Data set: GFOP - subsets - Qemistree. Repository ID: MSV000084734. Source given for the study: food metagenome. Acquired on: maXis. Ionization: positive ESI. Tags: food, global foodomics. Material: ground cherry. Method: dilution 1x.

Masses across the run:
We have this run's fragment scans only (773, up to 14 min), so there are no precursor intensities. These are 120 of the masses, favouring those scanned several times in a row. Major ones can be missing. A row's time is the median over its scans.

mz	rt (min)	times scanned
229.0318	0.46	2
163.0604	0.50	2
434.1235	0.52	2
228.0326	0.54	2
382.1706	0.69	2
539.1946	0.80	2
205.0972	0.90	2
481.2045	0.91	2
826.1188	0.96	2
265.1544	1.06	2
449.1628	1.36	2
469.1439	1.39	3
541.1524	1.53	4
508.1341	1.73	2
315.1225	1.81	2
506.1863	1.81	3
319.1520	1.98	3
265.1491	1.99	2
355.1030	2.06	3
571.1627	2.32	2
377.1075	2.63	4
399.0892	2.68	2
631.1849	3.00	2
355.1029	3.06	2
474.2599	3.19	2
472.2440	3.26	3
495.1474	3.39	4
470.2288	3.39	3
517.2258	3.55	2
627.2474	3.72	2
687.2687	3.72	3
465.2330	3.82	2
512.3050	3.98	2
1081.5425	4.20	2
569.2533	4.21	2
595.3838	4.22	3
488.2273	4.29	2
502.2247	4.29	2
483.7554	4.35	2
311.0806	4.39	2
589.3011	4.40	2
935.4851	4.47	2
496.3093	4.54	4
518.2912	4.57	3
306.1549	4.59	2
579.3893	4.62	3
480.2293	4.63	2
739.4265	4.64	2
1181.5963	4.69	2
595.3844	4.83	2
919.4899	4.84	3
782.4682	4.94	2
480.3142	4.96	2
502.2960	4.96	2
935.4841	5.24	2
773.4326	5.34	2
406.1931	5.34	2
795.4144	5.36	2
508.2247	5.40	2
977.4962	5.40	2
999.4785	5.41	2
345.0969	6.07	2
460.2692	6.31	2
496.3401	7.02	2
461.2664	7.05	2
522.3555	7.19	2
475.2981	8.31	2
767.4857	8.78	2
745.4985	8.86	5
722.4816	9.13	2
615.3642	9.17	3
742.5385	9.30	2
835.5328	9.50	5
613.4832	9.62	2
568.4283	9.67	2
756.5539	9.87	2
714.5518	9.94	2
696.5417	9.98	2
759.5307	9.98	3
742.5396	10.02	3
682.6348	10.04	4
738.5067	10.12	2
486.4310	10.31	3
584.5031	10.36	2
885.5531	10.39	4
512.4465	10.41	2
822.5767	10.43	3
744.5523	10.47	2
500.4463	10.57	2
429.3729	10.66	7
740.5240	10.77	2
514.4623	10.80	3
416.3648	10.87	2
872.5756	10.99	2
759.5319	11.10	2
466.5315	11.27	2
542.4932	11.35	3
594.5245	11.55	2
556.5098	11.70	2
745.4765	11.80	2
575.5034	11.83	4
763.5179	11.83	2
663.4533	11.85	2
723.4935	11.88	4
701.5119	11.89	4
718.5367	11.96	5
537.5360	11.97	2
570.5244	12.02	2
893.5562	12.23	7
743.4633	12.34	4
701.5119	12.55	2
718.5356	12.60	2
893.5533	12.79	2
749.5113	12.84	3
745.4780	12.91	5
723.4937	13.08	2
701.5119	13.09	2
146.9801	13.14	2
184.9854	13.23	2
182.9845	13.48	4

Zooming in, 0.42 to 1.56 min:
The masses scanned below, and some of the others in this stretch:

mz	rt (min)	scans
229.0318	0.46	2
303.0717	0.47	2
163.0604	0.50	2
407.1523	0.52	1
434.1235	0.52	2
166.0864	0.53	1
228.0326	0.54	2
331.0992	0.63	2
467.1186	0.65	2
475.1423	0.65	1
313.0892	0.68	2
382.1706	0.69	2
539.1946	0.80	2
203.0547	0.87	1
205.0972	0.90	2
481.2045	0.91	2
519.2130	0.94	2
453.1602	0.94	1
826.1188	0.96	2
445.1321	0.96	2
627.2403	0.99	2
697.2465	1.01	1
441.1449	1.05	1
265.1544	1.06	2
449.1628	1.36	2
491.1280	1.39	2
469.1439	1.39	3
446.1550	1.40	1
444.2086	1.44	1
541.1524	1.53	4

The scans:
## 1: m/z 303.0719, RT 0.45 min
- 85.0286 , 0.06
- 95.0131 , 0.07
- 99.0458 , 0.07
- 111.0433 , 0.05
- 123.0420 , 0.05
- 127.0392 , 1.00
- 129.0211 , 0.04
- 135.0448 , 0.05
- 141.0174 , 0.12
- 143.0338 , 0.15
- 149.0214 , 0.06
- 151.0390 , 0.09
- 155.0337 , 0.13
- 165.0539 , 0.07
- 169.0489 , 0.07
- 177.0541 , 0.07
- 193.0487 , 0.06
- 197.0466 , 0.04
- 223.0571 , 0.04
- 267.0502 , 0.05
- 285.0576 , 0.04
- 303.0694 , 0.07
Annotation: Best ion formula, uncertain: C12H15O9+. Estimated probability 0.67.
Candidates for C12H14O9 [M+H]+, with the chance of each:
  O=C(O)C1OC(Oc2cc(O)cc(O)c2)C(O)C(O)C1O 0.20
  something else 0.80
Peak assignments:
  85.0286 = C4H5O2+
  95.0131 = C5H3O2+
  111.0433 = C6H7O2+
  127.0392 = C6H7O3+
  135.0448 = C8H7O2+
  141.0174 = C6H5O4+
  143.0338 = C6H7O4+
  151.0390 = C8H7O3+
  155.0337 = C7H7O4+
  165.0539 = C9H9O3+
  169.0489 = C8H9O4+
  177.0541 = C10H9O3+
  193.0487 = C10H9O4+
  267.0502 = C12H11O7+ (2 H2O lost)
  303.0694 = C12H15O9+ (precursor)

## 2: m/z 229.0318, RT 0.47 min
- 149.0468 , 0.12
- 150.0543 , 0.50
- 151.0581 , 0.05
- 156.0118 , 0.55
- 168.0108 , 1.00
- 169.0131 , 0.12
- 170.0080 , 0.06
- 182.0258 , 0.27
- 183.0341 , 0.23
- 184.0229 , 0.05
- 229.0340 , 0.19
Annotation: Best ion formula, uncertain: C7H10NaO7+. Another ion of the same compound would help confirm this. Much of the strong signal is not assigned to this ion.

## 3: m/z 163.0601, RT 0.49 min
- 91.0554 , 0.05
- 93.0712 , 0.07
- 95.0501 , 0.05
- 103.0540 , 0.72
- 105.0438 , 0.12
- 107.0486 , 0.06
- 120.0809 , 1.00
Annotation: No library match. No confident formula.

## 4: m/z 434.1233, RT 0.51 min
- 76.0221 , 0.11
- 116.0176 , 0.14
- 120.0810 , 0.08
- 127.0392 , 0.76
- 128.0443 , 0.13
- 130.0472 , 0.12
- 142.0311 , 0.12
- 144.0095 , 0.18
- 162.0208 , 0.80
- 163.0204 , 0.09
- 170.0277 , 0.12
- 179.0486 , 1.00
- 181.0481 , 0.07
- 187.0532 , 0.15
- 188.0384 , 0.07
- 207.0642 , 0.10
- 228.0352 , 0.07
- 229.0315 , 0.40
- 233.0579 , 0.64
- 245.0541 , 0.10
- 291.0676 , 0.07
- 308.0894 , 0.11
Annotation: Likely formula C16H23N3O9S ([M+H]+, ion C16H24N3O9S+). Estimated probability 0.87. Likely class: Carboxylic acids and derivatives.
Peak assignments:
  76.0221 = C2H6NS+
  120.0810 = C8H10N+
  127.0392 = C6H7O3+
  142.0311 = C6H8NOS+
  163.0204 = C9H7OS+
  170.0277 = C7H8NO2S+
  188.0384 = C7H10NO3S+
  207.0642 = C11H11O4+
  228.0352 = C5H10NO9+
  229.0315 = C13H9O2S+
  291.0676 = C15H15O4S+
  308.0894 = C15H16O7+•

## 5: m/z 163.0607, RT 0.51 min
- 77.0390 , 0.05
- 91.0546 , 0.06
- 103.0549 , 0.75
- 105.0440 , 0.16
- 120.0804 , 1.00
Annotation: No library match. No confident formula.

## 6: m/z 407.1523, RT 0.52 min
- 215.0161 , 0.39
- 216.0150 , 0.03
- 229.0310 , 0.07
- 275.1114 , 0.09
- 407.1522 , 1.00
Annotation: Likely formula C15H28O11 ([M+Na]+, ion C15H28NaO11+). Another ion of the same compound would help confirm this. Estimated probability 0.89.
Peak assignments:
  215.0161 = C6H8NaO7+
  229.0310 = C7H10NaO7+
  275.1114 = C12H19O7+
  407.1522 = C15H28NaO11+ (precursor)

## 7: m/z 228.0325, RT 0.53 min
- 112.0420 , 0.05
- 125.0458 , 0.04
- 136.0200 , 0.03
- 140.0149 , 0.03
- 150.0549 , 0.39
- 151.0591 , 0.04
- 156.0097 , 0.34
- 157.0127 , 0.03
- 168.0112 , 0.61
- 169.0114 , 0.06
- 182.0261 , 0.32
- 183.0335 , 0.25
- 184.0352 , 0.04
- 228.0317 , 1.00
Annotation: Best ion formula, uncertain: C9H10NO4S+. The call may need more than this one scan. Estimated probability 0.84.
Candidates for C9H9NO4S [M+H]+, with the chance of each:
  O=C(O)C1CSc2cc(O)c(O)cc2N1 (in silico) 0.13
  something else 0.87
Peak assignments:
  150.0549 = C8H8NO2+ (CH2O2S lost)
  168.0112 = C7H6NO2S+ (C2H4O2 lost)
  182.0261 = C8H8NO2S+ (CH2O2 lost)
  228.0317 = C9H10NO4S+ (precursor)

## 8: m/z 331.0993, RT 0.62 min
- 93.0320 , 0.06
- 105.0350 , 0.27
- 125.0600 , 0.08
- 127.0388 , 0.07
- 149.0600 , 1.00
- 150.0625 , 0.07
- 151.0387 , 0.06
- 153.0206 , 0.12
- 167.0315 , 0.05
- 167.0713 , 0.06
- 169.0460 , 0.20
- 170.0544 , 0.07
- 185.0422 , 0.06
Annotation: Best ion formula, uncertain: C12H20NaO9+. Another ion of the same compound would help confirm this. Estimated probability 0.54.
Peak assignments:
  125.0600 = C7H9O2+
  127.0388 = C6H7O3+
  149.0600 = C9H9O2+
  151.0387 = C8H7O3+
  167.0315 = C6H8NaO4+
  185.0422 = C6H10NaO5+

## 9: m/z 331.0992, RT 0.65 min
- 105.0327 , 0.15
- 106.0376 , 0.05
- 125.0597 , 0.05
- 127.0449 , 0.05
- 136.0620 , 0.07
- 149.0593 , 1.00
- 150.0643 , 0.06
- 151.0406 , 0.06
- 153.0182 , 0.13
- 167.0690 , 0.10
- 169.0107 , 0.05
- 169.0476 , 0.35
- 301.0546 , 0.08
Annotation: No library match. No confident formula. Low-mass fragments fit 136.0620 C5H6N5+, 125.0597 C7H9O2+.

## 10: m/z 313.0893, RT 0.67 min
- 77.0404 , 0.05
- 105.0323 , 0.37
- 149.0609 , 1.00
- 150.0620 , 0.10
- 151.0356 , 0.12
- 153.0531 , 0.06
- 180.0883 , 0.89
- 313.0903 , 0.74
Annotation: The ion is C12H18NaO8+. A better scan would help confirm this.

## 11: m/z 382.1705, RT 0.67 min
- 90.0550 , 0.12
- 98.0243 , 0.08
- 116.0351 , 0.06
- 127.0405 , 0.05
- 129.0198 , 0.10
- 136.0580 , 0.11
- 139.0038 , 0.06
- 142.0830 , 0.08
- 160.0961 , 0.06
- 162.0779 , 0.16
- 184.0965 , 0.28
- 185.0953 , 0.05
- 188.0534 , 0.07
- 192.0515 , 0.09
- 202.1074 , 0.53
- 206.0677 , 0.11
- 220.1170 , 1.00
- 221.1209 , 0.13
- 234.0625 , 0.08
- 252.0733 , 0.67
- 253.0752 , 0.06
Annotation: Tentatively CC(C)(COC1OC(CO)C(O)C(O)C1O)C(O)C(=O)NCCC(=O)O or a related isomer (C15H27NO10, [M+H]+). A better scan would help confirm this. Estimated probability 0.68.
Candidates for C15H27NO10 [M+H]+, with the chance of each:
  CC(C)(COC1OC(CO)C(O)C(O)C1O)C(O)C(=O)NCCC(=O)O 0.30
  something else 0.70
Peak assignments:
  90.0550 = C3H8NO2+
  98.0243 = C4H4NO2+
  116.0351 = C4H6NO3+
  160.0961 = C7H14NO3+
  184.0965 = C9H14NO3+
  185.0953 = C13H13O+
  202.1074 = C9H16NO4+
  220.1170 = C9H18NO5+

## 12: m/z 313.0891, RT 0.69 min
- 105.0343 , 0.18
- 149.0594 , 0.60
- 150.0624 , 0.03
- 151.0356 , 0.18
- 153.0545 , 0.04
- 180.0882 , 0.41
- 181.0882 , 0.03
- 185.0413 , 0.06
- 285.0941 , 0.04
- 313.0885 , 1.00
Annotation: Likely formula C12H18O8 ([M+Na]+, ion C12H18NaO8+). A better scan would help confirm this. Estimated probability 0.90.
Candidates for C12H18O8 [M+Na]+, with the chance of each:
  2,5-dimethyl-4-hydroxy-3(2H)-furanone beta-glucopyranoside, CC1=C(OC2OC(CO)C(O)C(O)C2O)C(=O)C(C)O1 0.41
  CC1=C(OC2OC(CO)C(O)C(O)C2O)OC(C)C1=O 0.07
  CC1=C(OC2OC(CO)C(O)C(O)C2O)C(=O)OC1C 0.06
  something else 0.46
Peak assignments:
  105.0343 = C7H5O+
  149.0594 = C9H9O2+
  151.0356 = C6H8NaO3+
  153.0545 = C8H9O3+
  185.0413 = C6H10NaO5+
  285.0941 = C11H18NaO7+ (CO lost)
  313.0885 = C12H18NaO8+ (precursor)

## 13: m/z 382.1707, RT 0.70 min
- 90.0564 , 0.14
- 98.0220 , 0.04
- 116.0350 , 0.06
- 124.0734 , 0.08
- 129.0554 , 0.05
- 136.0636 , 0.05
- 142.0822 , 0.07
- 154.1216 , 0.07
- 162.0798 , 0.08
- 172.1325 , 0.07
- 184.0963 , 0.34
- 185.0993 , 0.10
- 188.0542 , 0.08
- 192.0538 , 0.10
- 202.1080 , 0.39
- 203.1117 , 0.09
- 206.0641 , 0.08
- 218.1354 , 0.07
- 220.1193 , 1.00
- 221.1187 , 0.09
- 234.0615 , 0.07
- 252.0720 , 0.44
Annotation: The ion is C15H28NO10+. A better scan would help confirm this.

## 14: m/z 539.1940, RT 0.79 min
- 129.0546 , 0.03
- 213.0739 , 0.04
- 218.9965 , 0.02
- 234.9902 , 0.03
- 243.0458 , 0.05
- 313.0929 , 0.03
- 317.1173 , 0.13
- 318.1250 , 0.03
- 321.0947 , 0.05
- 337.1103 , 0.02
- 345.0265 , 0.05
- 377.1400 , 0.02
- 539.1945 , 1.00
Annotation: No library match. No confident formula. Precursor loses C6H10O5 to 377.1400. Low-mass fragments fit 129.0546 C6H9O3+.

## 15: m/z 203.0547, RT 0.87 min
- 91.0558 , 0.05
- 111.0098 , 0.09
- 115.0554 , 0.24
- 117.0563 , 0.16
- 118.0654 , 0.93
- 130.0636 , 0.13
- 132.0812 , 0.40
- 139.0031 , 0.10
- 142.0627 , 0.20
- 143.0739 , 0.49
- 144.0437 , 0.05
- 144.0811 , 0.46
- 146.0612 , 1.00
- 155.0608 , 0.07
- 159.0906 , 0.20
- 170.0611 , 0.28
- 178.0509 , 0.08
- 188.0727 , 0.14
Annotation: The ion is C8H11O6+. A better scan would help confirm this. Much of the strong signal is not assigned to this ion.

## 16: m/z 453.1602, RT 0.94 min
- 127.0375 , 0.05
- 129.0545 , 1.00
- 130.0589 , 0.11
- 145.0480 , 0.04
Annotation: Best ion formula, uncertain: C18H29O13+. Estimated probability 0.88.
Candidates for C18H28O13 [M+H]+, with the chance of each:
  CC1=C(OC2OC(CO)C(OC3OC(CO)C(O)C(O)C3O)C(O)C2O)C(=O)C(C)O1 0.24
  something else 0.76
Peak assignments:
  129.0545 = C6H9O3+

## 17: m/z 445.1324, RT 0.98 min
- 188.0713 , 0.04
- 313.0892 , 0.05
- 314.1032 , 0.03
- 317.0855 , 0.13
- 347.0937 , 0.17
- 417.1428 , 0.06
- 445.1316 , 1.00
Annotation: Likely formula C17H26O12 ([M+Na]+, ion C17H26NaO12+). Estimated probability 0.98.
Peak assignments:
  313.0892 = C12H18NaO8+
  317.0855 = C13H17O9+
  347.0937 = C12H20NaO10+ (C5H6O2 lost)
  445.1316 = C17H26NaO12+ (precursor)

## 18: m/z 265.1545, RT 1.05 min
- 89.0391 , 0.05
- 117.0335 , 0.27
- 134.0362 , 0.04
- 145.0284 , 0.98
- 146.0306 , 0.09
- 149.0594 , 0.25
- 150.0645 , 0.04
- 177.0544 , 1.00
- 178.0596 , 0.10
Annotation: [M+H]+, C14H20N2O3, COc1cc(C=CC(=O)NCCCCN)ccc1O, Feruloylputrescine [level 2]. (Cinnamic acids and derivatives).
Peak assignments:
  89.0391 = C7H5+
  117.0335 = C8H5O+
  145.0284 = C9H5O2+
  149.0594 = C9H9O2+ (piece *C=Cc1ccc(O)c(OC)c1)
  177.0544 = C10H9O3+ feruloyl acylium

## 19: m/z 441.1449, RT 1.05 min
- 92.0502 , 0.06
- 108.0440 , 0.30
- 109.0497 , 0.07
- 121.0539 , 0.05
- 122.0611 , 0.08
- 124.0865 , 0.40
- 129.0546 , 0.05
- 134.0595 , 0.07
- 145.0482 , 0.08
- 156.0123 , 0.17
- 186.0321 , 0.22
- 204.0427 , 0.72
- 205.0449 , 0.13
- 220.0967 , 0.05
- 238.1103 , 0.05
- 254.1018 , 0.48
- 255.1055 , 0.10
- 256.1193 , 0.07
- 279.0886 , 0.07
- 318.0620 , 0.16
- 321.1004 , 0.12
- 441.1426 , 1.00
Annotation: [M+H]+ of C18H24N4O7S, probably Cc1cc(C)nc(NS(=O)(=O)c2ccc(NC3OC(CO)C(O)C(O)C3O)cc2)n1. Estimated probability 0.75. Likely class: Benzene and substituted derivatives.
Candidates for C18H24N4O7S [M+H]+, with the chance of each:
  Cc1cc(C)nc(NS(=O)(=O)c2ccc(NC3OC(CO)C(O)C(O)C3O)cc2)n1 0.75
  something else 0.25
Peak assignments:
  92.0502 = C6H6N+
  108.0440 = C6H6NO+
  124.0865 = C6H10N3+ (piece *Nc1nc(C)cc(C)n1)
  129.0546 = C6H9O3+
  134.0595 = C8H8NO+
  156.0123 = C6H6NO2S+
  186.0321 = C6H8N3O2S+ (piece *S(=O)(=O)Nc1nc(C)cc(C)n1)
  220.0967 = C12H14NO3+
  238.1103 = C9H20NO4S+
  254.1018 = C12H16NO5+ (piece *c1ccc(NC2OC(CO)C(O)C(O)C2O)cc1)
  318.0620 = C10H14N4O6S+•
  441.1426 = C18H25N4O7S+ (precursor)

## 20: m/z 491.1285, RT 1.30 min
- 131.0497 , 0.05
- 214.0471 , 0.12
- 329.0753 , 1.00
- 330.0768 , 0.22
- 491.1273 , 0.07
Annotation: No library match. No confident formula. Precursor loses C6H10O5 to 329.0753.

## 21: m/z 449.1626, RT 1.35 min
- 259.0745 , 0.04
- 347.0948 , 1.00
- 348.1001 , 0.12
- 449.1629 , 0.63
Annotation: Likely formula C17H30O12 ([M+Na]+, ion C17H30NaO12+). Estimated probability 0.98.
Candidates for C17H30O12 [M+Na]+, with the chance of each:
  CC(C)CC(=O)OC1OC(COC2OC(CO)C(O)C(O)C2O)C(O)C(O)C1O 0.07
  CCC(C)C(=O)OC1OC(COC2OC(CO)C(O)C(O)C2O)C(O)C(O)C1O 0.05
  something else 0.88
Peak assignments:
  347.0948 = C12H20NaO10+
  449.1629 = C17H30NaO12+ (precursor)

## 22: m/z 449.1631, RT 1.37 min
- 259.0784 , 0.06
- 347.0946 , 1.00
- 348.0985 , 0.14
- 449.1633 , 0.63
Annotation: Likely formula C17H30O12 ([M+Na]+, ion C17H30NaO12+). Another ion of the same compound would help confirm this. Estimated probability 0.85.
Peak assignments:
  259.0784 = C9H16NaO7+
  347.0946 = C12H20NaO10+
  449.1633 = C17H30NaO12+ (precursor)

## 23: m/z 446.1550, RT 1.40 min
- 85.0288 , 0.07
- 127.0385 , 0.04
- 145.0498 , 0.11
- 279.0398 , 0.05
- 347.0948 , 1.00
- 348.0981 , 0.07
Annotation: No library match. No confident formula. Low-mass fragments fit 145.0498 C6H9O4+, 85.0288 C4H5O2+.

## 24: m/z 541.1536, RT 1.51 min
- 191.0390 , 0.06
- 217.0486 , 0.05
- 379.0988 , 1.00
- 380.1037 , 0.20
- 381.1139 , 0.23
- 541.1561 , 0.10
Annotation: Likely formula C22H30O14 ([M+Na]+, ion C22H30NaO14+). Estimated probability 0.97.
Peak assignments:
  217.0486 = C12H9O4+
  379.0988 = C16H20NaO9+
  381.1139 = C16H22NaO9+
  541.1561 = C22H30NaO14+ (precursor)

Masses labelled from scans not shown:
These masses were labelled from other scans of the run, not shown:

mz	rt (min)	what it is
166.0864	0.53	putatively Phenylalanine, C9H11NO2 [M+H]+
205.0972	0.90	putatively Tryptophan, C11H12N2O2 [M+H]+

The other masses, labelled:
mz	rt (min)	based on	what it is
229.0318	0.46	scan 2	tentatively C7H10NaO7+ (the spectrum may be mixed)
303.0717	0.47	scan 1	tentatively C12H15O9+
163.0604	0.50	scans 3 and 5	unlabelled
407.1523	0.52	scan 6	probably C15H28O11 [M+Na]+
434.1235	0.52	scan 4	probably C16H23N3O9S [M+H]+
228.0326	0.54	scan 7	tentatively C9H10NO4S+
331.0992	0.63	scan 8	tentatively C12H20NaO9+
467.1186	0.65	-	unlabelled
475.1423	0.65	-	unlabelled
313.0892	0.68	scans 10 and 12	probably C12H18O8 [M+Na]+
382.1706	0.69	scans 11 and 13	tentatively CC(C)(COC1OC(CO)C(O)C(O)C1O)C(O)C(=O)NCCC(=O)O or an isomer, C15H27NO10 [M+H]+
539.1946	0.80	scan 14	unlabelled
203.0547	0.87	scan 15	probably C8H11O6+ (the spectrum may be mixed)
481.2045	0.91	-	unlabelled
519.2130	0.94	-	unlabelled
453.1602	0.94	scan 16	tentatively C18H29O13+
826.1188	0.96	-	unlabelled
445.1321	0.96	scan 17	probably C17H26O12 [M+Na]+
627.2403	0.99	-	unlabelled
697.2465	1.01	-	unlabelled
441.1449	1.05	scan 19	likely Cc1cc(C)nc(NS(=O)(=O)c2ccc(NC3OC(CO)C(O)C(O)C3O)cc2)n1, C18H24N4O7S [M+H]+
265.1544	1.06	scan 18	putatively Feruloylputrescine, C14H20N2O3 [M+H]+
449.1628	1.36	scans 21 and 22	probably C17H30O12 [M+Na]+
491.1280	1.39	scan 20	unlabelled
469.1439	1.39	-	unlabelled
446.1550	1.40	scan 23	unlabelled
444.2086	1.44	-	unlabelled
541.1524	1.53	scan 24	probably C22H30O14 [M+Na]+